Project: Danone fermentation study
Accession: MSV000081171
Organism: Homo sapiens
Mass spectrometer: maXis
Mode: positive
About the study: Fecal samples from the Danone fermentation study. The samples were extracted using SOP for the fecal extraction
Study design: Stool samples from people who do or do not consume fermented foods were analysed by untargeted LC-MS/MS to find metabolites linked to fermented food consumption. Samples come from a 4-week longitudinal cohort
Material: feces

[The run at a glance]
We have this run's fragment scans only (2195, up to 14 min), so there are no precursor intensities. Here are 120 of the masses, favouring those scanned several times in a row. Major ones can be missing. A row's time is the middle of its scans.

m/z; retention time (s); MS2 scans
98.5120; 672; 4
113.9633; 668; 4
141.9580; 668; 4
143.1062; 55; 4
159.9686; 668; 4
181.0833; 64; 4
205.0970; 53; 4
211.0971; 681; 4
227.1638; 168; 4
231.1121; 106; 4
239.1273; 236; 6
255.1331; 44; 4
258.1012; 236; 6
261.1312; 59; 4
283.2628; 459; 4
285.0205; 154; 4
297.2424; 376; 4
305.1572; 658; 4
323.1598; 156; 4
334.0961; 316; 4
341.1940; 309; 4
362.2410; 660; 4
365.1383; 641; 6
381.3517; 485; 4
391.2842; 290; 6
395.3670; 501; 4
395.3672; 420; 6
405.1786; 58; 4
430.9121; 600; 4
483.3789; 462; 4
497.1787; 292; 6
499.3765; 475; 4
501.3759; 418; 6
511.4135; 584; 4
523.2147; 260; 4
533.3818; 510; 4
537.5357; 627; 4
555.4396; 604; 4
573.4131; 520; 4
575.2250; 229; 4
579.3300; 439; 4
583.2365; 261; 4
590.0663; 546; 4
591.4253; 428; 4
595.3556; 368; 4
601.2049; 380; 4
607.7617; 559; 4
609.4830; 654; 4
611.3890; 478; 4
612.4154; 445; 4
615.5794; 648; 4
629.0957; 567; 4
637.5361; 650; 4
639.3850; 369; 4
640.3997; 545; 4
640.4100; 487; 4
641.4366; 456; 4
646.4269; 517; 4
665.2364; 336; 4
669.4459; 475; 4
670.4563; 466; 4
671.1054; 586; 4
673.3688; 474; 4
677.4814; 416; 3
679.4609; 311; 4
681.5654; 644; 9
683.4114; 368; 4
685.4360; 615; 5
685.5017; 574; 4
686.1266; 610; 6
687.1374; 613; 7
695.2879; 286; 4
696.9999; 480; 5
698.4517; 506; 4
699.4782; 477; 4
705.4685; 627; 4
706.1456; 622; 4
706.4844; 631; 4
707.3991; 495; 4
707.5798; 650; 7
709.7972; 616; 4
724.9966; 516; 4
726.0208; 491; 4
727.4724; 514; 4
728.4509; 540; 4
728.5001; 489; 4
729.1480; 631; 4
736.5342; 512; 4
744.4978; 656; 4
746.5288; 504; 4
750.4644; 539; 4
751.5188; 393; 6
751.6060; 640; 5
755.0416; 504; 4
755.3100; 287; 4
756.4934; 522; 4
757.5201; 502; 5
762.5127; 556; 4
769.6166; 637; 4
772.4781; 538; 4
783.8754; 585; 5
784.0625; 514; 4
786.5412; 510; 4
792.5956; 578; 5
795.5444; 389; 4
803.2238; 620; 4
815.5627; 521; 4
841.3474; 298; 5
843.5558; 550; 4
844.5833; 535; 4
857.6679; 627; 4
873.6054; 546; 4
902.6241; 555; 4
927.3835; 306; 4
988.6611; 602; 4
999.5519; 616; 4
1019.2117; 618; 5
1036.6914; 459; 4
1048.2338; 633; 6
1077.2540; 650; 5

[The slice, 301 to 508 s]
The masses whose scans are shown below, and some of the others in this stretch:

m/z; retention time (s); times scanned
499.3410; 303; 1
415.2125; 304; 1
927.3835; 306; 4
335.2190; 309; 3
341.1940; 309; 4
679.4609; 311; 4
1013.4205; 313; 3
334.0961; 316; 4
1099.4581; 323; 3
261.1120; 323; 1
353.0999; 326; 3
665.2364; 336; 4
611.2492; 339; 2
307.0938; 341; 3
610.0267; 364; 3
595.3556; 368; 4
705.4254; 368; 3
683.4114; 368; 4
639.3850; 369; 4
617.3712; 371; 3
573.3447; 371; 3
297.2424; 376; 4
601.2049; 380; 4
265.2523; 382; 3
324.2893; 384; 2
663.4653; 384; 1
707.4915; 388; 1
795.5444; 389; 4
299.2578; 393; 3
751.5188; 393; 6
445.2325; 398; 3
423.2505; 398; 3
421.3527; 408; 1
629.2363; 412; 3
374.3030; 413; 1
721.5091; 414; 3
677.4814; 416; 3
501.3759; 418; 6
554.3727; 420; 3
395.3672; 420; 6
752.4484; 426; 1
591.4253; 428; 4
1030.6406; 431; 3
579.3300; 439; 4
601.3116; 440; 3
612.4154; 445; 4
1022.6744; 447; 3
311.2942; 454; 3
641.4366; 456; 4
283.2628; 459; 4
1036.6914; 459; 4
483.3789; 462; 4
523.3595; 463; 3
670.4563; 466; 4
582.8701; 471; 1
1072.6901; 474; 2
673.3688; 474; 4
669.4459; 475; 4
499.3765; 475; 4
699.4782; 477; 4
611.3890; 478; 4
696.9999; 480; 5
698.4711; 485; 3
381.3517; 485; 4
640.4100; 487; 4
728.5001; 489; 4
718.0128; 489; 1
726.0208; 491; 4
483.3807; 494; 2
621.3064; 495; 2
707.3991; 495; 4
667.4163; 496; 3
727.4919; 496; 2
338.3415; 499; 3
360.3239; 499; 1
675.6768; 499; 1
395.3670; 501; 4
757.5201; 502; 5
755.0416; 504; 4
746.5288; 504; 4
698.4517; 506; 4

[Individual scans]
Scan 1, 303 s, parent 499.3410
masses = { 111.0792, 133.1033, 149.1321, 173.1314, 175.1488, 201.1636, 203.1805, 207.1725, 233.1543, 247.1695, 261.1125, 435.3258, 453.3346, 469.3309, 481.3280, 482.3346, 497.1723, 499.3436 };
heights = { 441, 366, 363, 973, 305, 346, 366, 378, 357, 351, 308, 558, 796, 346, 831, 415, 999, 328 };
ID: Likely formula C31H46O5 ([M+H]+, ion C31H47O5+). Class: Prenol lipids.
Peaks:
149.1321 C11H17+
173.1314 C13H17+
175.1488 C13H19+
201.1636 C15H21+
233.1543 C15H21O2+
247.1695 C16H23O2+
261.1125 C15H17O4+
435.3258 C30H43O2+
453.3346 C30H45O3+
469.3309 C30H45O4+
481.3280 C31H45O4+
499.3436 C31H47O5+ (precursor)

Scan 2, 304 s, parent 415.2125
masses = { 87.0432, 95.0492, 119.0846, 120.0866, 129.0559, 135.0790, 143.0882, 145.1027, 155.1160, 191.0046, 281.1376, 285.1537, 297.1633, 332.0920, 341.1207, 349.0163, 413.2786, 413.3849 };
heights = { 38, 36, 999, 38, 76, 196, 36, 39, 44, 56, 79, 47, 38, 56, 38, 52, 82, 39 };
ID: Tentative composition C24H31O6+.
Peaks:
119.0846 C9H11+
281.1376 C15H21O5+

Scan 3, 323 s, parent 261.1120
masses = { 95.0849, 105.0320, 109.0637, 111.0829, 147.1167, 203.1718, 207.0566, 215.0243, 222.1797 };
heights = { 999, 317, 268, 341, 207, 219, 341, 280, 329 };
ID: Small ions: 147.1167 C11H15+, 95.0849 C7H11+.

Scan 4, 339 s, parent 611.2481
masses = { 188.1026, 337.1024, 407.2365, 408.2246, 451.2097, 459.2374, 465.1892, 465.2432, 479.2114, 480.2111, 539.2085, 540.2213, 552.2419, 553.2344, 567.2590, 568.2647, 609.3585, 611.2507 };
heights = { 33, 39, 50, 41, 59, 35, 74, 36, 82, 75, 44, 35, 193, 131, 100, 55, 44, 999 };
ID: Neutral losses: CO2 to 567.2590, C6H10O4 to 465.1892.

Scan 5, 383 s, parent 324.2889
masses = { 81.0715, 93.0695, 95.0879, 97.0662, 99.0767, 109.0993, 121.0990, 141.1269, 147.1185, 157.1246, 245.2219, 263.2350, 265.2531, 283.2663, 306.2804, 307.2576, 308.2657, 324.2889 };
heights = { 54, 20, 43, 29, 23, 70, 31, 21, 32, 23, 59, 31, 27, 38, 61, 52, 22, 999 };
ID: Composition C20H38NO2+; not identified further.

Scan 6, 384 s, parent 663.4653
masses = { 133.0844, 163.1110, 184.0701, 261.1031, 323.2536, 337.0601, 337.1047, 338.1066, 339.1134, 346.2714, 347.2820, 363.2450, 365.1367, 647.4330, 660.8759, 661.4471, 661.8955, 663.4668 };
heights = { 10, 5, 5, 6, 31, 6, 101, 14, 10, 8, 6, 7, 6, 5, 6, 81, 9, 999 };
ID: Tentative composition C33H68NaO11+. This ion alone may not settle the call.

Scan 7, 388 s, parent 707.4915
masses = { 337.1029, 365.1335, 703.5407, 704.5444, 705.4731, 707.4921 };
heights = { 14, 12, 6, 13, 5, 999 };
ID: Tentative composition C35H72NaO12+. This ion alone may not settle the call.

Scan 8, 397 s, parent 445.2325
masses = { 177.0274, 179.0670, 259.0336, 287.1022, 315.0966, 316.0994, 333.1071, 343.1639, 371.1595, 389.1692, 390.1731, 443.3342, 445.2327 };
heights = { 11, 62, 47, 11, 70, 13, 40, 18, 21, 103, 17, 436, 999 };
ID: Tentative composition C20H39NaO7P+.

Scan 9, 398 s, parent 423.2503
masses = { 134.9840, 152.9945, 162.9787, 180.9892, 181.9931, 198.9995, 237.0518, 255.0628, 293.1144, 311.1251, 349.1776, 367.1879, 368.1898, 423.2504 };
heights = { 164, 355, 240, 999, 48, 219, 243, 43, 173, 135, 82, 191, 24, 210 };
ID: Likely dibutyl 2-dibutoxyphosphorylbutanedioate, CCCCOC(=O)CC(C(=O)OCCCC)P(=O)(OCCCC)OCCCC (C20H39O7P, [M+H]+).
Peaks:
134.9840 C3H4O4P+
152.9945 C3H6O5P+
162.9787 C4H4O5P+
180.9892 C4H6O6P+
198.9995 C4H8O7P+
237.0518 C8H14O6P+
255.0628 C8H16O7P+
293.1144 C12H22O6P+
311.1251 C12H24O7P+
349.1776 C16H30O6P+
367.1879 C16H32O7P+
423.2504 C20H40O7P+ (precursor)
Possible structures for C20H39O7P [M+H]+ (probability):
dibutyl 2-dibutoxyphosphorylbutanedioate, CCCCOC(=O)CC(C(=O)OCCCC)P(=O)(OCCCC)OCCCC, p=0.76
none of these, p=0.24

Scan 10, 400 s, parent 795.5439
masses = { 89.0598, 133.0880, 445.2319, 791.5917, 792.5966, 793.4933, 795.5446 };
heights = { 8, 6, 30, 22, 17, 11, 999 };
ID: Tentative composition C39H80NaO14+. This ion alone may not settle the call.

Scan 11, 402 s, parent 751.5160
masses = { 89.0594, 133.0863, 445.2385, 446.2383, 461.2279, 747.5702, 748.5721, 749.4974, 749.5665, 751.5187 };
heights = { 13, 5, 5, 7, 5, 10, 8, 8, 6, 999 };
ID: Tentative composition C37H76NaO13+. This ion alone may not settle the call.

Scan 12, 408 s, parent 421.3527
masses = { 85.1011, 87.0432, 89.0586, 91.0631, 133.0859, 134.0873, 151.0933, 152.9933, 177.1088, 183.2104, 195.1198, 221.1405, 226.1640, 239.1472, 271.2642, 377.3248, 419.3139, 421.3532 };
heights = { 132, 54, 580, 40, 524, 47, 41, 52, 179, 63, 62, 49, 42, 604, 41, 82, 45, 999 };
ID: Likely formula C23H48O6 ([M+H]+, ion C23H49O6+). A better scan would help confirm this.
Peaks:
85.1011 C6H13+
87.0432 C4H7O2+
183.2104 C13H27+
239.1472 C10H23O6+
271.2642 C17H35O2+
377.3248 C21H45O5+
421.3532 C23H49O6+ (precursor)
Possible structures for C23H48O6 [M+H]+ (probability):
2-[2-[2-[2-(2-tridecoxyethoxy)ethoxy]ethoxy]ethoxy]ethanol, CCCCCCCCCCCCCOCCOCCOCCOCCOCCO, p=0.25
none of these, p=0.75

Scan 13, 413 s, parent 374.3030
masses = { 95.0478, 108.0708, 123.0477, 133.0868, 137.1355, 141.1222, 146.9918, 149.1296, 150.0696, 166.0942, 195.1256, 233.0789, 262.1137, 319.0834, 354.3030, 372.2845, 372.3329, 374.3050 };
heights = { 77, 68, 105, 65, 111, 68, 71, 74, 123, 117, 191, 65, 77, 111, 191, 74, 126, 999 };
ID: Composition C22H41NNaO2+; not identified further. This ion alone may not settle the call.

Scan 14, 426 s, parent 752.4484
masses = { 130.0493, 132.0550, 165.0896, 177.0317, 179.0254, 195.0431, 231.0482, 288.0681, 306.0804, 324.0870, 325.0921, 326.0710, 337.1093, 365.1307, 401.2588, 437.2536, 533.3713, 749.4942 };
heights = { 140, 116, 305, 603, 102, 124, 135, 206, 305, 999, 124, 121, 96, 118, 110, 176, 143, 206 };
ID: Small ions: 132.0550 C7H6N3+, 130.0493 C5H8NO3+.

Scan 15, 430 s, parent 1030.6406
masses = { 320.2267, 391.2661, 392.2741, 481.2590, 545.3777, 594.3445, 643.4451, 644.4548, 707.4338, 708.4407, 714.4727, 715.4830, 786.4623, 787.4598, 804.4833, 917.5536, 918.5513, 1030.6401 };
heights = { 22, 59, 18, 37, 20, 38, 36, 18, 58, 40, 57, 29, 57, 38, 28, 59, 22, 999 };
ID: Likely formula C51H89N7O13 ([M+Na]+, ion C51H89N7NaO13+).
Possible structures for C51H89N7O13 [M+Na]+ (probability):
CCC(C)C1NC(=O)C(CC(C)C)NC(=O)C(CC(=O)O)NC(=O)C(C(C)C)NC(=O)C(CC(C)C)NC(=O)C(CC(C)C)NC(=O)C(CCC(=O)O)NC(=O)CC(CCCCCCCC(C)C)OC1=O, p=0.08
Surfactin A, CC(C)CCCCCCCC1CC(=O)NC(CCC(=O)O)C(=O)NC(CC(C)C)C(=O)NC(CC(C)C)C(=O)NC(C(C)C)C(=O)NC(CC(=O)O)C(=O)NC(CC(C)C)C(=O)NC(CC(C)C)C(=O)O1, p=0.06
Gageostatin C, CCC(C)CC(C)CCCC=CC(=O)NC(CCC(=O)O)C(=O)NC(CC(C)C)C(=O)NC(CC(C)C)C(=O)NC(C(=O)NC(CC(=O)O)C(=O)NC(CC(C)C)C(=O)NC(CC(C)C)C(=O)O)C(C)C, p=0.06
CCCCCCCCCCCCC1OC(=O)C(CC(C)C)NC(=O)C(CC(C)C)NC(=O)C(CC(=O)O)NC(=O)C(C(C)C)NC(=O)C(CC(C)C)NC(=O)C(C(C)C)NC(=O)C(CCC(=O)O)NC1=O, p=0.06
COC(=O)CCC1NC(=O)CC(CCCCCCC(C)C)OC(=O)C(C(C)C)NC(=O)C(CC(C)C)NC(=O)C(CC(=O)OC)NC(=O)C(C(C)C)NC(=O)C(CC(C)C)NC(=O)C(CC(C)C)NC1=O, p=0.05
none of these, p=0.69

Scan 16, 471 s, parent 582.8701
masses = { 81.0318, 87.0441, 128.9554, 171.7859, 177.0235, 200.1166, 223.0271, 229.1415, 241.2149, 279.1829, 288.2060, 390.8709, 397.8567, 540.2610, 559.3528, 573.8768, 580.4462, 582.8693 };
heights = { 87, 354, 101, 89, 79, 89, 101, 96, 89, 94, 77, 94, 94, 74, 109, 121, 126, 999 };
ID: Small ions: 87.0441 C4H7O2+.

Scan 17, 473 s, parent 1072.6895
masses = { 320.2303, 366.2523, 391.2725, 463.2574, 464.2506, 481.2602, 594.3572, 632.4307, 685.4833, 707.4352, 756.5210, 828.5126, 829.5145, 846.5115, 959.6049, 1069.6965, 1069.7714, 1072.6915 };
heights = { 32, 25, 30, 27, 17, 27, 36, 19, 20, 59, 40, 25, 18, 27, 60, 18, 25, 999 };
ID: Likely Surfactin D, CC(C)CCCCCCCCCCC1CC(=O)NC(CCC(=O)O)C(=O)NC(CC(C)C)C(=O)NC(CC(C)C)C(=O)NC(C(C)C)C(=O)NC(CC(=O)O)C(=O)NC(CC(C)C)C(=O)NC(CC(C)C)C(=O)O1 or a close isomer (C54H95N7O13, [M+Na]+).

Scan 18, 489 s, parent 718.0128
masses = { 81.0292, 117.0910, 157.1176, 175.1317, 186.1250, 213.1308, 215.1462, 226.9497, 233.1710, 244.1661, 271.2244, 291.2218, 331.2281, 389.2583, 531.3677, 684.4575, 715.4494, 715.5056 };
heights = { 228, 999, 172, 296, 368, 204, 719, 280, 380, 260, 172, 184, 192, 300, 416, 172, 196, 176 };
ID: Small ions: 117.0910 C6H13O2+.

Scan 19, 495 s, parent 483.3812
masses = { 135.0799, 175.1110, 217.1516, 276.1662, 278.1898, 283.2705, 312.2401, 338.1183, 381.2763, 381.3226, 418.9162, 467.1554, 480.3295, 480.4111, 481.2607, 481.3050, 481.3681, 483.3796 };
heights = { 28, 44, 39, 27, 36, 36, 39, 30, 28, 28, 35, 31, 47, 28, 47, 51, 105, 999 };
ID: Tentative composition C32H51O3+. A better scan would help confirm this.

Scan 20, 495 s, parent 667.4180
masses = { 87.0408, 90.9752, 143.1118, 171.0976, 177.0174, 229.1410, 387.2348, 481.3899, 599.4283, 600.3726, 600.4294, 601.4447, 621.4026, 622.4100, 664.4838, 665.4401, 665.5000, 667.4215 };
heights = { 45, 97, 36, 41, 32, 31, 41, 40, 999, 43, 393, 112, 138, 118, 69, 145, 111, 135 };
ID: Tentative composition C38H60NaO8+. A better scan would help confirm this.

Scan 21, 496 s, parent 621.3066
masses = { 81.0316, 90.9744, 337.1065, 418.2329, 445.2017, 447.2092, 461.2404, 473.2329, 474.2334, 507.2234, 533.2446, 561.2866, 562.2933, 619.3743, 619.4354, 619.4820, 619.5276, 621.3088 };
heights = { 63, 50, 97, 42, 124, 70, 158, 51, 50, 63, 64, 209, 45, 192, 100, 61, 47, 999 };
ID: Tentative composition C37H41N4O5+. A better scan would help confirm this.
Peaks:
81.0316 C3H3N3+•
418.2329 C22H32N3O5+
447.2092 C35H27+
461.2404 C28H33N2O4+
533.2446 C34H33N2O4+
561.2866 C35H37N4O3+
621.3088 C37H41N4O5+ (precursor)

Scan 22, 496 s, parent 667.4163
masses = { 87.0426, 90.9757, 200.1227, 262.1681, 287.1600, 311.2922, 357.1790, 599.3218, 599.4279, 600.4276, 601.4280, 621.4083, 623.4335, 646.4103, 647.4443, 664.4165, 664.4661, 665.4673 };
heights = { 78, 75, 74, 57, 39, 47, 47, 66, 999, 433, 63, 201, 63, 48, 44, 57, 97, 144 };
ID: Tentative composition C38H60NaO8+. A better scan would help confirm this.
Peaks:
311.2922 C20H39O2+
621.4083 C37H58NaO6+

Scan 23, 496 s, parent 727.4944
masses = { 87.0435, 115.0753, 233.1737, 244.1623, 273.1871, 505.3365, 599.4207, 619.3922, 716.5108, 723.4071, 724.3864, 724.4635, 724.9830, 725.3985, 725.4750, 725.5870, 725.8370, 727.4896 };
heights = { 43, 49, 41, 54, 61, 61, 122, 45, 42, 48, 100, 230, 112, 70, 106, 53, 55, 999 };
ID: Small ions: 115.0753 C6H11O2+, 87.0435 C4H7O2+.

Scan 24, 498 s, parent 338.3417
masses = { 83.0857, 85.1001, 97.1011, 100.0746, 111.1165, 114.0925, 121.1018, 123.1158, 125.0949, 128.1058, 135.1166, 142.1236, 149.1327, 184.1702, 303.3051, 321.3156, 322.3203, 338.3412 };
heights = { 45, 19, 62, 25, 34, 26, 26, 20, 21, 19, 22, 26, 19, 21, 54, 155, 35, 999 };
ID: A weak lead: FA 22:1 amide, C22H43NO, [M+H]+.
Peaks:
83.0857 C6H11+
85.1001 C6H13+
97.1011 C7H13+
111.1165 C8H15+
121.1018 C9H13+
123.1158 C9H15+
128.1058 C7H14NO+
135.1166 C10H15+
149.1327 C11H17+
184.1702 C11H22NO+
303.3051 C22H39+
321.3156 C22H41O+
338.3412 C22H44NO+ (precursor)

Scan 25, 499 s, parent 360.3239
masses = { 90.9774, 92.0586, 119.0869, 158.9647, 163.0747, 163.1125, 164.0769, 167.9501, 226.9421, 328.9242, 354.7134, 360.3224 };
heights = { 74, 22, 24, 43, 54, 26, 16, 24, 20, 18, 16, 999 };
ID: Comes out with scan 24, and the two masses fit one molecule, C22H43NO, as [M+H]+ there and [M+Na]+ here. The ion is then C22H43NNaO+.

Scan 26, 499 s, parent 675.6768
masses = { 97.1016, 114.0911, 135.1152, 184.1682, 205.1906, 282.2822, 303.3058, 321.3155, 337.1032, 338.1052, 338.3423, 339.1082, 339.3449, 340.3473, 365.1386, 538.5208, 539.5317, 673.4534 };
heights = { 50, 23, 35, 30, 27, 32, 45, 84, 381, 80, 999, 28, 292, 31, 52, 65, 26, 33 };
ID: Elutes with scan 24, and together they fit one molecule, C22H43NO, as [M+H]+ there and [2M+H]+ here. A weak lead: FA 22:1 amide, C22H43NO, [2M+H]+. This ion alone may not settle the call.
Peaks:
97.1016 C7H13+
303.3058 C22H39+
321.3155 C22H41O+
338.3423 C22H44NO+

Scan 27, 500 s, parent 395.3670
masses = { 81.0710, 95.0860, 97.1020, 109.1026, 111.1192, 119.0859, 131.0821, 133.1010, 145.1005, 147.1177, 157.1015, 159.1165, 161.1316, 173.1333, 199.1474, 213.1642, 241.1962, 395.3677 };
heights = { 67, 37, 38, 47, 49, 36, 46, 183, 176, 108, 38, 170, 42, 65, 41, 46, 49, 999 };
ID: Tentative composition C29H47+. Class: Steroids and steroid derivatives.
Peaks:
95.0860 C7H11+
97.1020 C7H13+
119.0859 C9H11+
133.1010 C10H13+
145.1005 C11H13+
157.1015 C12H13+
159.1165 C12H15+
161.1316 C12H17+
199.1474 C15H19+
213.1642 C16H21+
241.1962 C18H25+
395.3677 C29H47+ (precursor)
Possible structures (probability):
Ikshusterol, CCC(CCC(C)C1CCC2C3C(O)C=C4CC(O)CCC4(C)C3CCC12C)C(C)C as [M+H-2H2O]+, p=0.19
Stigmast-4-ene-3,6-diol, CCC(CCC(C)C1CCC2C3CC(O)C4=CC(O)CCC4(C)C3CCC12C)C(C)C as [M+H-2H2O]+, p=0.04
CCC(CCC(C)C1CCC2C3C=CC4=CC=CCC4(C)C3CCC12C)C(C)C as [M+H]+, p=0.04
none of these, p=0.73

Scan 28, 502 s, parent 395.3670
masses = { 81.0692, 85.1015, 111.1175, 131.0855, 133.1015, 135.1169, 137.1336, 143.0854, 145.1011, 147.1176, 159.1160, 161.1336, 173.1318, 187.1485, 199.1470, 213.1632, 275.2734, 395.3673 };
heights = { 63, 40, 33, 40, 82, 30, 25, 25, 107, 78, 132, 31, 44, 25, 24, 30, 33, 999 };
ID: Tentative composition C29H47+.
Peaks:
81.0692 C6H9+
85.1015 C6H13+
111.1175 C8H15+
131.0855 C10H11+
133.1015 C10H13+
135.1169 C10H15+
143.0854 C11H11+
145.1011 C11H13+
147.1176 C11H15+
159.1160 C12H15+
173.1318 C13H17+
187.1485 C14H19+
199.1470 C15H19+
213.1632 C16H21+
275.2734 C20H35+
395.3673 C29H47+ (precursor)
Possible structures (probability):
Ikshusterol, CCC(CCC(C)C1CCC2C3C(O)C=C4CC(O)CCC4(C)C3CCC12C)C(C)C as [M+H-2H2O]+, p=0.19
Stigmast-4-ene-3,6-diol, CCC(CCC(C)C1CCC2C3CC(O)C4=CC(O)CCC4(C)C3CCC12C)C(C)C as [M+H-2H2O]+, p=0.04
CCC(CCC(C)C1CCC2C3C=CC4=CC=CCC4(C)C3CCC12C)C(C)C as [M+H]+, p=0.04
none of these, p=0.73

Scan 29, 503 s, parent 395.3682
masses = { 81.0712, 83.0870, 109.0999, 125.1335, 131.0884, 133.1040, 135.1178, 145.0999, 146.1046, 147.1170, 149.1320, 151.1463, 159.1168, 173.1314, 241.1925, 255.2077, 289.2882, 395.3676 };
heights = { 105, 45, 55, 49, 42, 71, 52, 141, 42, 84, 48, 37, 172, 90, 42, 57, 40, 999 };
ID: Tentative composition C29H47+.

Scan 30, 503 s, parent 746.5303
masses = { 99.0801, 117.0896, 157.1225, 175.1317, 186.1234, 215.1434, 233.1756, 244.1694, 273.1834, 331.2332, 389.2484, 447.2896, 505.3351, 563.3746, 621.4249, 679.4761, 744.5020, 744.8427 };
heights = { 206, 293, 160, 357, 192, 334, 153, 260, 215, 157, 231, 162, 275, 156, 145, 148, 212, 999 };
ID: Small ions: 157.1225 C9H17O2+.

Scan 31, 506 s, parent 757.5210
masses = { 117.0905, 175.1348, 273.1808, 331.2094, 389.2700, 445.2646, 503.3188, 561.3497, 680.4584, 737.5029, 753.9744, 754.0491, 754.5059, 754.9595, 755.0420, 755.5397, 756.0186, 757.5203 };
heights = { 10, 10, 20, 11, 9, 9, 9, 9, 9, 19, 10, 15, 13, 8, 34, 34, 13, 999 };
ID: Tentative composition C41H75NO9P+. The selected precursor is its M+1 isotope peak.

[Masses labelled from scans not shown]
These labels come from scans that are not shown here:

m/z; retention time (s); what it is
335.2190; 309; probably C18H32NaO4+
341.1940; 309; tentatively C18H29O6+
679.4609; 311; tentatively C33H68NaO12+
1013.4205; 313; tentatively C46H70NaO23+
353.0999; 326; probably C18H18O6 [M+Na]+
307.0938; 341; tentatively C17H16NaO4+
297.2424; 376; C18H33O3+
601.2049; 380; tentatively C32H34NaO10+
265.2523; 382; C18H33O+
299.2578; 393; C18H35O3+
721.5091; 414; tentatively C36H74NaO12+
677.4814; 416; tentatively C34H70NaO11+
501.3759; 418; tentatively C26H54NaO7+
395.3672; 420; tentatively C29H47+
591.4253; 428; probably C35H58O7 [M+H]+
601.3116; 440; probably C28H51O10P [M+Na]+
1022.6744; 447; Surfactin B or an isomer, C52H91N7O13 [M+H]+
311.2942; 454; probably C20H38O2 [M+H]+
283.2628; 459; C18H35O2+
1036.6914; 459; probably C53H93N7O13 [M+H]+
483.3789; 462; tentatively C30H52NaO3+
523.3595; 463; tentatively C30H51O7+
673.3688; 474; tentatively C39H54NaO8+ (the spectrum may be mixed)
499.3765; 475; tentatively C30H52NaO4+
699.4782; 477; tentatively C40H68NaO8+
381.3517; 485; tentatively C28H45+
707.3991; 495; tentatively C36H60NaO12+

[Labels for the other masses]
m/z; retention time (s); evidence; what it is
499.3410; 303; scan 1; probably C31H46O5 [M+H]+
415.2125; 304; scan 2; tentatively C24H31O6+
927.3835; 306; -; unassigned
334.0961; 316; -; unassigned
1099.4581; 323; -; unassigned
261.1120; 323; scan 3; unassigned
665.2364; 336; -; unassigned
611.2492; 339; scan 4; unassigned
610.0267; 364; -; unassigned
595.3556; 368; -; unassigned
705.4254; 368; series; likely a PEG-type polymer or detergent, in a series 44.026 Da apart in neutral mass
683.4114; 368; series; likely a PEG-type polymer or detergent, in a series 44.026 Da apart in neutral mass
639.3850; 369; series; likely a PEG-type polymer or detergent, in a series 44.026 Da apart in neutral mass
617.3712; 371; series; likely a PEG-type polymer or detergent, in a series 44.026 Da apart in neutral mass
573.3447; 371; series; likely a PEG-type polymer or detergent, in a series 44.026 Da apart in neutral mass
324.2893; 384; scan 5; probably C20H38NO2+
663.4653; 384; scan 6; tentatively C33H68NaO11+
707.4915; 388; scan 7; tentatively C35H72NaO12+
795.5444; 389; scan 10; tentatively C39H80NaO14+
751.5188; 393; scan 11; tentatively C37H76NaO13+
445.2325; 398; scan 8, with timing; probably [M+Na]+ of the molecule that gives 423.2505 (likely dibutyl 2-dibutoxyphosphorylbutanedioate), usually a lab contaminant
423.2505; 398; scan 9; likely dibutyl 2-dibutoxyphosphorylbutanedioate, C20H39O7P [M+H]+, usually a lab contaminant
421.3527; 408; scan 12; probably C23H48O6 [M+H]+, in a PEG-type series, so probably a contaminant
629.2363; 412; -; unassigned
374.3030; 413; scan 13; probably C22H41NNaO2+
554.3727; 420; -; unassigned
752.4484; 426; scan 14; unassigned
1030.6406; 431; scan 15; probably C51H89N7O13 [M+Na]+
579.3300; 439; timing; probably [M+H]+ of the molecule that gives 601.3116 (C28H51O10P)
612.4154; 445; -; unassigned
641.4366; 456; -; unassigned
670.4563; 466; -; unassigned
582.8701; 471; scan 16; unassigned
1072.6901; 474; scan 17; likely Surfactin D or an isomer, C54H95N7O13 [M+Na]+
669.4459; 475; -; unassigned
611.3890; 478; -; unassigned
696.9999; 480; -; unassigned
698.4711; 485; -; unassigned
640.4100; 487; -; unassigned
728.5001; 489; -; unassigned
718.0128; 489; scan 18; unassigned
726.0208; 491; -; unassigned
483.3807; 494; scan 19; tentatively C32H51O3+
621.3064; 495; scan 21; tentatively C37H41N4O5+
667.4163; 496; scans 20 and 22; tentatively C38H60NaO8+
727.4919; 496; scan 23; unassigned
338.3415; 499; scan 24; tentatively FA 22:1 amide, C22H43NO [M+H]+, usually a lab contaminant
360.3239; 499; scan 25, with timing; probably [M+Na]+ of the molecule that gives 338.3415 (tentatively FA 22:1 amide), usually a lab contaminant
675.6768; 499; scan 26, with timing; probably [2M+H]+ of the molecule that gives 338.3415 (tentatively FA 22:1 amide), usually a lab contaminant
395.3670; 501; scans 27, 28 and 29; tentatively C29H47+
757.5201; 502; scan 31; perhaps an isotope peak of C41H75NO9P+
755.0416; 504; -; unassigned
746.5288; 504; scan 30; unassigned
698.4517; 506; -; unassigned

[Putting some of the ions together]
- At 398 s, 2 masses probably come from one molecule, likely dibutyl 2-dibutoxyphosphorylbutanedioate (C20H39O7P), usually a lab contaminant: 423.2505 [M+H]+ and 445.2325 [M+Na]+.
- At 440 s, 2 masses probably come from one molecule, C28H51O10P: 601.3116 [M+Na]+ and 579.3300 [M+H]+.
- At 499 s, 3 masses probably come from one molecule, tentatively FA 22:1 amide (C22H43NO), usually a lab contaminant: 338.3415 [M+H]+, 360.3239 [M+Na]+ and 675.6768 [2M+H]+.